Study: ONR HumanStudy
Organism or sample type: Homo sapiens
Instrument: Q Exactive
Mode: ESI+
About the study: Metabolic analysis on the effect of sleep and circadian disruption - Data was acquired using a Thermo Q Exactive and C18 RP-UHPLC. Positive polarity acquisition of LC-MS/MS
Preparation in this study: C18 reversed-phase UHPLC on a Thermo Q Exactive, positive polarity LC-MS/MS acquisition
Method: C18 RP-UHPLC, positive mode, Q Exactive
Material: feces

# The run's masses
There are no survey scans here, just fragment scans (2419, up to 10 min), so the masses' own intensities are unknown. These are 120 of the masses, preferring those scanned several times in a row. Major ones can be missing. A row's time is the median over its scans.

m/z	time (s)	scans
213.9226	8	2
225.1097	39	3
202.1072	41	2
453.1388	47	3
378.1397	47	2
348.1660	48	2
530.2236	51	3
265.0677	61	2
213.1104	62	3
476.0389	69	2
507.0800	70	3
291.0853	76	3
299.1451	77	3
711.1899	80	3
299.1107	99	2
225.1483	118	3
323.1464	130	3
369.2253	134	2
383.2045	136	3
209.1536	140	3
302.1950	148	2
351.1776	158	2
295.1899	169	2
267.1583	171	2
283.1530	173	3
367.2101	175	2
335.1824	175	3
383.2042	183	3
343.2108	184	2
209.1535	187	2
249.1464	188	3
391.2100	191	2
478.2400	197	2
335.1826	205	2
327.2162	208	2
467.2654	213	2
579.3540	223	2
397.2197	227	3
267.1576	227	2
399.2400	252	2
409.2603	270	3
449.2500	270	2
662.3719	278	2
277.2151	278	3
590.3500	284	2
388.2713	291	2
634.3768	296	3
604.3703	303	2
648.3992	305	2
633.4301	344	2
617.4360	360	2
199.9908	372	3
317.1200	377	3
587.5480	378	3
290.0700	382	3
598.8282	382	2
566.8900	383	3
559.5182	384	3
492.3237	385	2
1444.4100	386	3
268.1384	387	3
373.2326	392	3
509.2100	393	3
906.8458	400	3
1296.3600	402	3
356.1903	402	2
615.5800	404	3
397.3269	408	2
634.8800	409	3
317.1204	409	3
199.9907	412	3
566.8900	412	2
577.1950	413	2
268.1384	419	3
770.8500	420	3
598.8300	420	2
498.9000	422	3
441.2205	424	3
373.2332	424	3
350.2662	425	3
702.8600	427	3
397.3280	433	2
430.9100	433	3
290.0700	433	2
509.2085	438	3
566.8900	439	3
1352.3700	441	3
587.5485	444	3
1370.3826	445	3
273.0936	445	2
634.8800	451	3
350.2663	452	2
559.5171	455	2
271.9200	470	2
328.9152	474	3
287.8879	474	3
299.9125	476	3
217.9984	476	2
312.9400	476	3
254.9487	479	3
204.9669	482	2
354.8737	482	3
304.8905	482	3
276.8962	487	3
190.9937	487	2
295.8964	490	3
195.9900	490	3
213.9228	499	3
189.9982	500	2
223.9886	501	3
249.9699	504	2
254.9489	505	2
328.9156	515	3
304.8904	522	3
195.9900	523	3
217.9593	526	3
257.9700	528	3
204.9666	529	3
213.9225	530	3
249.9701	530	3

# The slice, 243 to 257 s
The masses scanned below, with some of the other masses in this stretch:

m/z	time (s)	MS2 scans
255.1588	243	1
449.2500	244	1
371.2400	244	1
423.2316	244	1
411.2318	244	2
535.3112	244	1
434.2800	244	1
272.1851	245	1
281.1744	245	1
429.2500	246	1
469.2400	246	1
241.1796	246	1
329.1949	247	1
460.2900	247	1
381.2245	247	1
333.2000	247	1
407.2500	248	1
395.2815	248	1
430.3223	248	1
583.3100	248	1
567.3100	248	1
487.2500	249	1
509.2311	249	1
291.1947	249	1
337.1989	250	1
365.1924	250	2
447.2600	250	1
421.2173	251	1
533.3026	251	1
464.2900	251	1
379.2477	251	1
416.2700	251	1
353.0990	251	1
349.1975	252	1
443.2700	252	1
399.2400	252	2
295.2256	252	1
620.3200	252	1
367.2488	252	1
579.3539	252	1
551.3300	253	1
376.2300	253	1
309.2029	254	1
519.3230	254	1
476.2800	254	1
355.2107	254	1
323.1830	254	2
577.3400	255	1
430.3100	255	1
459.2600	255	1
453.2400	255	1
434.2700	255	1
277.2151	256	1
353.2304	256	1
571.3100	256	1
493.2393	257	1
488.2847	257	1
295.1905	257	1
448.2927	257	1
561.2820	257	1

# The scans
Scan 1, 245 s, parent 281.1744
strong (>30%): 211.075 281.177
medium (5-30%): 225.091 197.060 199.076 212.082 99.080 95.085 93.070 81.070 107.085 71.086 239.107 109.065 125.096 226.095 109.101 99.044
Ion formula probably C16H25O4+. Some main peaks are unassigned, so the spectrum may be mixed.

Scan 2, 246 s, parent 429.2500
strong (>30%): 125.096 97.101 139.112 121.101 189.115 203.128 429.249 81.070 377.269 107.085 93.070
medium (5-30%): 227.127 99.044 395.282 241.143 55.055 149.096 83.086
Composition C22H37O8+; not identified further. Estimated probability 0.98.
Fragment ions:
55.055 C4H7+
81.070 C6H9+
83.086 C6H11+
93.070 C7H9+
97.101 C7H13+
99.044 C5H7O2+
107.085 C8H11+
139.112 C9H15O+
149.096 C10H13O+
203.128 C10H19O4+
227.127 C12H19O4+
241.143 C13H21O4+
429.249 C22H37O8+ (precursor)

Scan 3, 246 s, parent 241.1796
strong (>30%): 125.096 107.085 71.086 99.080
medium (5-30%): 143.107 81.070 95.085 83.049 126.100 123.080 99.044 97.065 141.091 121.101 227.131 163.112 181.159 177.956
Likely formula C14H24O3 ([M+H]+, ion C14H25O3+). Estimated probability 0.80.
Fragment ions:
71.086 C5H11+
81.070 C6H9+
83.049 C5H7O+
95.085 C7H11+
97.065 C6H9O+
99.044 C5H7O2+
99.080 C6H11O+
107.085 C8H11+
141.091 C8H13O2+
143.107 C8H15O2+
163.112 C11H15O+
181.159 C12H21O+

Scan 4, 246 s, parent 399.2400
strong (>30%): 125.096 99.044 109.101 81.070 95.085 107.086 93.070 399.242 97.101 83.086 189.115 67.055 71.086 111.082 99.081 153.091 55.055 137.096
Small ions: 109.101 C8H13+, 107.086 C8H11+, 99.081 C6H11O+, 97.101 C7H13+, 95.085 C7H11+, 93.070 C7H9+, 83.086 C6H11+, 81.070 C6H9+, 71.086 C5H11+, 67.055 C5H7+, 55.055 C4H7+. Candidate ion formulas, none certain: C22H31N4O3+, score 0.11. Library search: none.

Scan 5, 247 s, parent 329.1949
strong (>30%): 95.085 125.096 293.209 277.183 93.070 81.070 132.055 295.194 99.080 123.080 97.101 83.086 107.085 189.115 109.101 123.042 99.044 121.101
Ion formula probably C17H29O6+. Another ion of the same compound would help confirm this. Estimated probability 0.79.
Fragment ions:
81.070 C6H9+
83.086 C6H11+
93.070 C7H9+
95.085 C7H11+
97.101 C7H13+
99.044 C5H7O2+
99.080 C6H11O+
107.085 C8H11+
109.101 C8H13+

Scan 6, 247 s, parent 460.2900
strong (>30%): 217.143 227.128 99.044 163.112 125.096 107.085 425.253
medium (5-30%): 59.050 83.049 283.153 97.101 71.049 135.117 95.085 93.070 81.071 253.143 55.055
Likely formula C23H38O8 ([M+NH4]+, ion C23H42NO8+). A better scan would help confirm this. Estimated probability 0.90.
Fragment ions:
55.055 C4H7+
59.050 C3H7O+
71.049 C4H7O+
81.071 C6H9+
83.049 C5H7O+
93.070 C7H9+
95.085 C7H11+
97.101 C7H13+
99.044 C5H7O2+
107.085 C8H11+
135.117 C10H15+
163.112 C11H15O+
217.143 C11H21O4+
227.128 C12H19O4+
253.143 C14H21O4+
283.153 C15H23O5+
425.253 C23H37O7+

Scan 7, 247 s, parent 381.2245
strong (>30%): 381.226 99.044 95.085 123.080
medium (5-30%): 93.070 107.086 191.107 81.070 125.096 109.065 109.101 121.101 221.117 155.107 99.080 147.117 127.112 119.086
Ion formula probably C21H33O6+. Estimated probability 0.64.
Fragment ions:
81.070 C6H9+
93.070 C7H9+
95.085 C7H11+
99.044 C5H7O2+
99.080 C6H11O+
107.086 C8H11+
109.065 C7H9O+
109.101 C8H13+
119.086 C9H11+
127.112 C8H15O+
147.117 C11H15+
155.107 C9H15O2+
191.107 C12H15O2+
221.117 C13H17O3+
381.226 C21H33O6+ (precursor)

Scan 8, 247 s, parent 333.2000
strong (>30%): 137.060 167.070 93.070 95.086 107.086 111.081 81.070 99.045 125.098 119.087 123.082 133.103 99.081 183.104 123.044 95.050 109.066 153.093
Small ions: 109.066 C7H9O+, 107.086 C8H11+, 99.081 C6H11O+, 99.045 C5H7O2+, 95.086 C7H11+, 95.050 C6H7O+, 93.070 C7H9+, 81.070 C6H9+. No confident formula. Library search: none.

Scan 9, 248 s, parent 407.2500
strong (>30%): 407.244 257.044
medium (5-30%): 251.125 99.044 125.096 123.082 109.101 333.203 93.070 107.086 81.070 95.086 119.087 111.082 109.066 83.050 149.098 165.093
Small ions: 109.101 C8H13+, 109.066 C7H9O+, 107.086 C8H11+, 95.086 C7H11+, 93.070 C7H9+, 83.050 C5H7O+, 81.070 C6H9+. No confident formula. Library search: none.

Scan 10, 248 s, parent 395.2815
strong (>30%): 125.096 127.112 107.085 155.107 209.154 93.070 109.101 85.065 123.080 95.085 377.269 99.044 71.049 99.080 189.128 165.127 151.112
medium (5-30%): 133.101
Composition C23H39O5+; not identified further. Estimated probability 0.98.
Fragment ions:
71.049 C4H7O+
85.065 C5H9O+
93.070 C7H9+
95.085 C7H11+
99.044 C5H7O2+
99.080 C6H11O+
107.085 C8H11+
109.101 C8H13+
127.112 C8H15O+
133.101 C10H13+
151.112 C10H15O+
155.107 C9H15O2+
165.127 C11H17O+
189.128 C13H17O+
209.154 C13H21O2+
377.269 C23H37O4+

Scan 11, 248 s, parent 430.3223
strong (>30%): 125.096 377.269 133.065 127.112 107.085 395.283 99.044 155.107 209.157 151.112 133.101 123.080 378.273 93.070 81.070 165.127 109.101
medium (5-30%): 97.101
Small ions: 133.101 C10H13+, 109.101 C8H13+, 107.085 C8H11+, 97.101 C7H13+, 93.070 C7H9+, 81.070 C6H9+. No confident formula. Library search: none.

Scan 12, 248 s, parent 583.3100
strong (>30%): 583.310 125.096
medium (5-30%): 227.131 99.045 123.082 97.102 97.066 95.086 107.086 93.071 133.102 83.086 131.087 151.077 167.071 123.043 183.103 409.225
Small ions: 133.102 C10H13+, 107.086 C8H11+, 99.045 C5H7O2+, 97.102 C7H13+, 97.066 C6H9O+, 95.086 C7H11+, 93.071 C7H9+, 83.086 C6H11+. No confident formula. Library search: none.

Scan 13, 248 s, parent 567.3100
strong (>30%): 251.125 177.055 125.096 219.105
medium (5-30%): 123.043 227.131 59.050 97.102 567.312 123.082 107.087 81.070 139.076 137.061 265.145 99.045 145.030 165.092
Small ions: 139.076 C8H11O2+, 137.061 C8H9O2+, 99.045 C5H7O2+, 97.102 C7H13+, 81.070 C6H9+, 59.050 C3H7O+. No confident formula. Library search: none.

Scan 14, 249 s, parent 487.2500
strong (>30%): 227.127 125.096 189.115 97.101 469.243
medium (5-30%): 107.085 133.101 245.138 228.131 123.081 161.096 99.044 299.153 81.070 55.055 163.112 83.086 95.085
Ion formula probably C24H39O10+.
Fragment ions:
55.055 C4H7+
81.070 C6H9+
83.086 C6H11+
95.085 C7H11+
97.101 C7H13+
99.044 C5H7O2+
107.085 C8H11+
133.101 C10H13+
161.096 C11H13O+
163.112 C11H15O+
227.127 C12H19O4+
245.138 C12H21O5+
469.243 C24H37O9+

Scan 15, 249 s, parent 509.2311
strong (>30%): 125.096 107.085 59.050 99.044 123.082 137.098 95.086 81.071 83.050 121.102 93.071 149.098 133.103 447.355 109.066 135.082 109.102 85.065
Small ions: 109.102 C8H13+, 109.066 C7H9O+, 107.085 C8H11+, 95.086 C7H11+, 93.071 C7H9+, 83.050 C5H7O+, 81.071 C6H9+, 59.050 C3H7O+. No confident formula. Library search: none.

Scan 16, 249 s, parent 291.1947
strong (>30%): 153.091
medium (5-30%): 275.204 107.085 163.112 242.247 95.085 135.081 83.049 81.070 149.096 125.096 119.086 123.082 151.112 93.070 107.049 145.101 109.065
Likely formula C18H26O3 ([M+H]+, ion C18H27O3+). Estimated probability 0.82.
Fragment ions:
81.070 C6H9+
83.049 C5H7O+
93.070 C7H9+
95.085 C7H11+
107.049 C7H7O+
107.085 C8H11+
109.065 C7H9O+
119.086 C9H11+
135.081 C9H11O+
145.101 C11H13+
149.096 C10H13O+
151.112 C10H15O+
153.091 C9H13O2+
163.112 C11H15O+

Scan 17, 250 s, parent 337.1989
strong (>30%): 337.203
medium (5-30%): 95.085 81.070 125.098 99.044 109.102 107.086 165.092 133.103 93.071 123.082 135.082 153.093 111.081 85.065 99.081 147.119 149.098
Ion formula probably C19H29O5+. A better scan would help confirm this.

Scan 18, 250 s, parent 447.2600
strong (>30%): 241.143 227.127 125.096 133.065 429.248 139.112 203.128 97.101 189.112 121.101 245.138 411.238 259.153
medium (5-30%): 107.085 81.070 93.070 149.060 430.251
Ion formula probably C22H39O9+.
Fragment ions:
81.070 C6H9+
93.070 C7H9+
97.101 C7H13+
107.085 C8H11+
133.065 C9H9O+
139.112 C9H15O+
149.060 C9H9O2+
189.112 C9H17O4+
203.128 C10H19O4+
227.127 C12H19O4+
241.143 C13H21O4+
245.138 C12H21O5+
259.153 C13H23O5+
411.238 C22H35O7+
429.248 C22H37O8+

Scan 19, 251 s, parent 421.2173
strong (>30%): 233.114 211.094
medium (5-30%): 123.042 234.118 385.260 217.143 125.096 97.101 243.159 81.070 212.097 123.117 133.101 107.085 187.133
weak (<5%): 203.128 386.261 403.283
Small ions: 133.101 C10H13+, 123.117 C9H15+, 107.085 C8H11+, 97.101 C7H13+, 81.070 C6H9+. No confident formula. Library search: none.

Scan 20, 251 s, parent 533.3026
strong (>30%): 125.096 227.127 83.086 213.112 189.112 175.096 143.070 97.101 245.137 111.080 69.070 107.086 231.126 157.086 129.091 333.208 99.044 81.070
Small ions: 157.086 C8H13O3+, 107.086 C8H11+, 97.101 C7H13+, 83.086 C6H11+, 81.070 C6H9+, 69.070 C5H9+. Candidate ion formulas, none certain: C29H45N2O5S+, score 0.20; C32H41N2O5+, score 0.14. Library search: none.

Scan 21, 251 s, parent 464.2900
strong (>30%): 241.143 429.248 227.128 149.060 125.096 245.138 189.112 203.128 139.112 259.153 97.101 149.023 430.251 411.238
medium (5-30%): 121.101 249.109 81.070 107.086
Small ions: 107.086 C8H11+, 97.101 C7H13+, 81.070 C6H9+. No confident formula. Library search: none.

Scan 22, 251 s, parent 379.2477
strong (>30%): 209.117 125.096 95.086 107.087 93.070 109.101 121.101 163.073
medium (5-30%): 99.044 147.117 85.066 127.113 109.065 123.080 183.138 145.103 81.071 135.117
Likely formula C22H34O5 ([M+H]+, ion C22H35O5+). Estimated probability 0.83.
Fragment ions:
81.071 C6H9+
85.066 C5H9O+
93.070 C7H9+
95.086 C7H11+
99.044 C5H7O2+
107.087 C8H11+
109.065 C7H9O+
109.101 C8H13+
135.117 C10H15+
147.117 C11H15+
183.138 C11H19O2+
209.117 C12H17O3+

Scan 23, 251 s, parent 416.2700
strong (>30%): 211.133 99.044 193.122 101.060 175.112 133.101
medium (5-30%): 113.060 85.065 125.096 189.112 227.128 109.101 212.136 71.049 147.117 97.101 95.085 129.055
Small ions: 147.117 C11H15+, 133.101 C10H13+, 109.101 C8H13+, 97.101 C7H13+, 95.085 C7H11+. No confident formula. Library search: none.

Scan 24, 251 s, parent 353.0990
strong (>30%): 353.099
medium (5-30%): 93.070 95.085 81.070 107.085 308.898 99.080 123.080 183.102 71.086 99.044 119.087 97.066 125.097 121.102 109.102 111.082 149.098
Ion formula probably C18H18NaO6+. Estimated probability 0.56.
Fragment ions:
71.086 C5H11+
81.070 C6H9+
93.070 C7H9+
95.085 C7H11+
97.066 C6H9O+
99.044 C5H7O2+
99.080 C6H11O+
107.085 C8H11+
109.102 C8H13+
111.082 C7H11O+
119.087 C9H11+
183.102 C10H15O3+
353.099 C18H18NaO6+ (precursor)

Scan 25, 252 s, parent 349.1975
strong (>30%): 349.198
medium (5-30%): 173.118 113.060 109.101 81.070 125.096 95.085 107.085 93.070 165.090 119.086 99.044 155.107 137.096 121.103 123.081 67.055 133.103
Ion formula probably C18H30NaO5+. Estimated probability 0.67.
Fragment ions:
67.055 C5H7+
81.070 C6H9+
93.070 C7H9+
95.085 C7H11+
99.044 C5H7O2+
107.085 C8H11+
109.101 C8H13+
113.060 C6H9O2+
119.086 C9H11+
137.096 C9H13O+
155.107 C9H15O2+
165.090 C10H13O2+
173.118 C9H17O3+
349.198 C18H30NaO5+ (precursor)

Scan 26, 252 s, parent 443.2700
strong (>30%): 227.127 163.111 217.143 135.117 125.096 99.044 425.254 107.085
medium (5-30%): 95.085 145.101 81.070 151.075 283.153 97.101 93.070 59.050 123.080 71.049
Small ions: 145.101 C11H13+, 135.117 C10H15+, 107.085 C8H11+, 97.101 C7H13+, 95.085 C7H11+, 93.070 C7H9+, 81.070 C6H9+, 59.050 C3H7O+. No confident formula. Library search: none.

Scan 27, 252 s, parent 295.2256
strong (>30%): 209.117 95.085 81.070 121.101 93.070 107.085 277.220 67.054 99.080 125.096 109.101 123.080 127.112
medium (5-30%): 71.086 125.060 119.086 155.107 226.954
Composition C18H31O3+; not identified further. Estimated probability 1.00.
Fragment ions:
67.054 C5H7+
71.086 C5H11+
81.070 C6H9+
93.070 C7H9+
95.085 C7H11+
99.080 C6H11O+
107.085 C8H11+
109.101 C8H13+
119.086 C9H11+
125.060 C7H9O2+
127.112 C8H15O+
155.107 C9H15O2+
209.117 C12H17O3+

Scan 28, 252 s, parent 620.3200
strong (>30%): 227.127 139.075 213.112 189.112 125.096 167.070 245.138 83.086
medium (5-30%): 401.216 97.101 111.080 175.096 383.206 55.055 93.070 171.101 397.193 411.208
Small ions: 97.101 C7H13+, 93.070 C7H9+, 83.086 C6H11+, 55.055 C4H7+. Candidate ion formulas, none certain: C29H51NO11P+, score 0.22. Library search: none.

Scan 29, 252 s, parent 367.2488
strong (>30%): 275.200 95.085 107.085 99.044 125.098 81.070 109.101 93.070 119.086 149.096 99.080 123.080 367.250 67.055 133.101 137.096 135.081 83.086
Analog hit: FA 18:2;O3 | [M+H-H2O]+ | delta +56.0262 | +C3H4O. That gives C21H35O5+. Treat the relationship as a lead only.
Fragment ions:
67.055 C5H7+
81.070 C6H9+
83.086 C6H11+
93.070 C7H9+
95.085 C7H11+
107.085 C8H11+
109.101 C8H13+
119.086 C9H11+
133.101 C10H13+
135.081 C9H11O+
137.096 C9H13O+
149.096 C10H13O+
275.200 C18H27O2+
367.250 C21H35O5+ (precursor)

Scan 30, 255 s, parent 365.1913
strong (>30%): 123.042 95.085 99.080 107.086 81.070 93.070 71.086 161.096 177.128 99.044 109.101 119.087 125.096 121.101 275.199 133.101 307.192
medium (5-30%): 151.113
Small ions: 133.101 C10H13+, 109.101 C8H13+, 107.086 C8H11+, 95.085 C7H11+, 93.070 C7H9+, 81.070 C6H9+, 71.086 C5H11+. No confident formula. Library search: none. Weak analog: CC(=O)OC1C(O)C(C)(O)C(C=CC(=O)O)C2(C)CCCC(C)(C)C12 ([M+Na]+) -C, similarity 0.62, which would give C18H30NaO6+.

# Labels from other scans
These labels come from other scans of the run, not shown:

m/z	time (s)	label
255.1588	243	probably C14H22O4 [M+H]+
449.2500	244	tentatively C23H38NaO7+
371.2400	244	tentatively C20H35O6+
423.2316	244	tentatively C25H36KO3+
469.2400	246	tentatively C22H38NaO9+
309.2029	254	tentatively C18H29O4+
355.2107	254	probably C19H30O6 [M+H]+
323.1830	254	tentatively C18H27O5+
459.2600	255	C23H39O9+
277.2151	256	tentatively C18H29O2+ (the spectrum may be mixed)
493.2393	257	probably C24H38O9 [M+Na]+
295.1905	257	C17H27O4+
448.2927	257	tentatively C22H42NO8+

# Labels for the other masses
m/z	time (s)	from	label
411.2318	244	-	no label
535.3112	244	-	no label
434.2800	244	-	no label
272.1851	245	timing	probably [M+NH4]+ of the molecule that gives 255.1588 (C14H22O4)
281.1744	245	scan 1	tentatively C16H25O4+ (the spectrum may be mixed)
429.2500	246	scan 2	C22H37O8+
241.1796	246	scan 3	probably C14H24O3 [M+H]+
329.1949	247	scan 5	tentatively C17H29O6+
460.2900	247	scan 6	probably C23H38O8 [M+NH4]+
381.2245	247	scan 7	tentatively C21H33O6+
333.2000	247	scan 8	no label
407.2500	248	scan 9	no label
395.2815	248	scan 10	C23H39O5+
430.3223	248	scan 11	no label
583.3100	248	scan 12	no label
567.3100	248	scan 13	no label
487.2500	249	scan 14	tentatively C24H39O10+
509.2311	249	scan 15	no label
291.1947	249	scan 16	probably C18H26O3 [M+H]+
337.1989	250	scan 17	tentatively C19H29O5+
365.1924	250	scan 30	no label
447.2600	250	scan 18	tentatively C22H39O9+
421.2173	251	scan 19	no label
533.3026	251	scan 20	no label
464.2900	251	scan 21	no label
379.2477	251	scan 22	probably C22H34O5 [M+H]+
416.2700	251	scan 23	no label
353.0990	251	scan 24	tentatively C18H18NaO6+
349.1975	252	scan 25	tentatively C18H30NaO5+
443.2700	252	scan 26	no label
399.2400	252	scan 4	no label
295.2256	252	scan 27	C18H31O3+
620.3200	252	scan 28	no label
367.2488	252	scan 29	C21H35O5+
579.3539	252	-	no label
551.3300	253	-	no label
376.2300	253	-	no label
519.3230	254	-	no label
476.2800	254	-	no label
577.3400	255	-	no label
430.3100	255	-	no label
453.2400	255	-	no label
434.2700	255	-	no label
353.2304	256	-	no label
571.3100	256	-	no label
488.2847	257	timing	probably [M+NH4]+ of the molecule that gives 493.2393 (C24H38O9)
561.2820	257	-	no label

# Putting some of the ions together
- At 243 s, 2 masses probably come from one molecule, C14H22O4: 255.1588 [M+H]+ and 272.1851 [M+NH4]+.
- At 257 s, 2 masses probably come from one molecule, C24H38O9: 493.2393 [M+Na]+ and 488.2847 [M+NH4]+.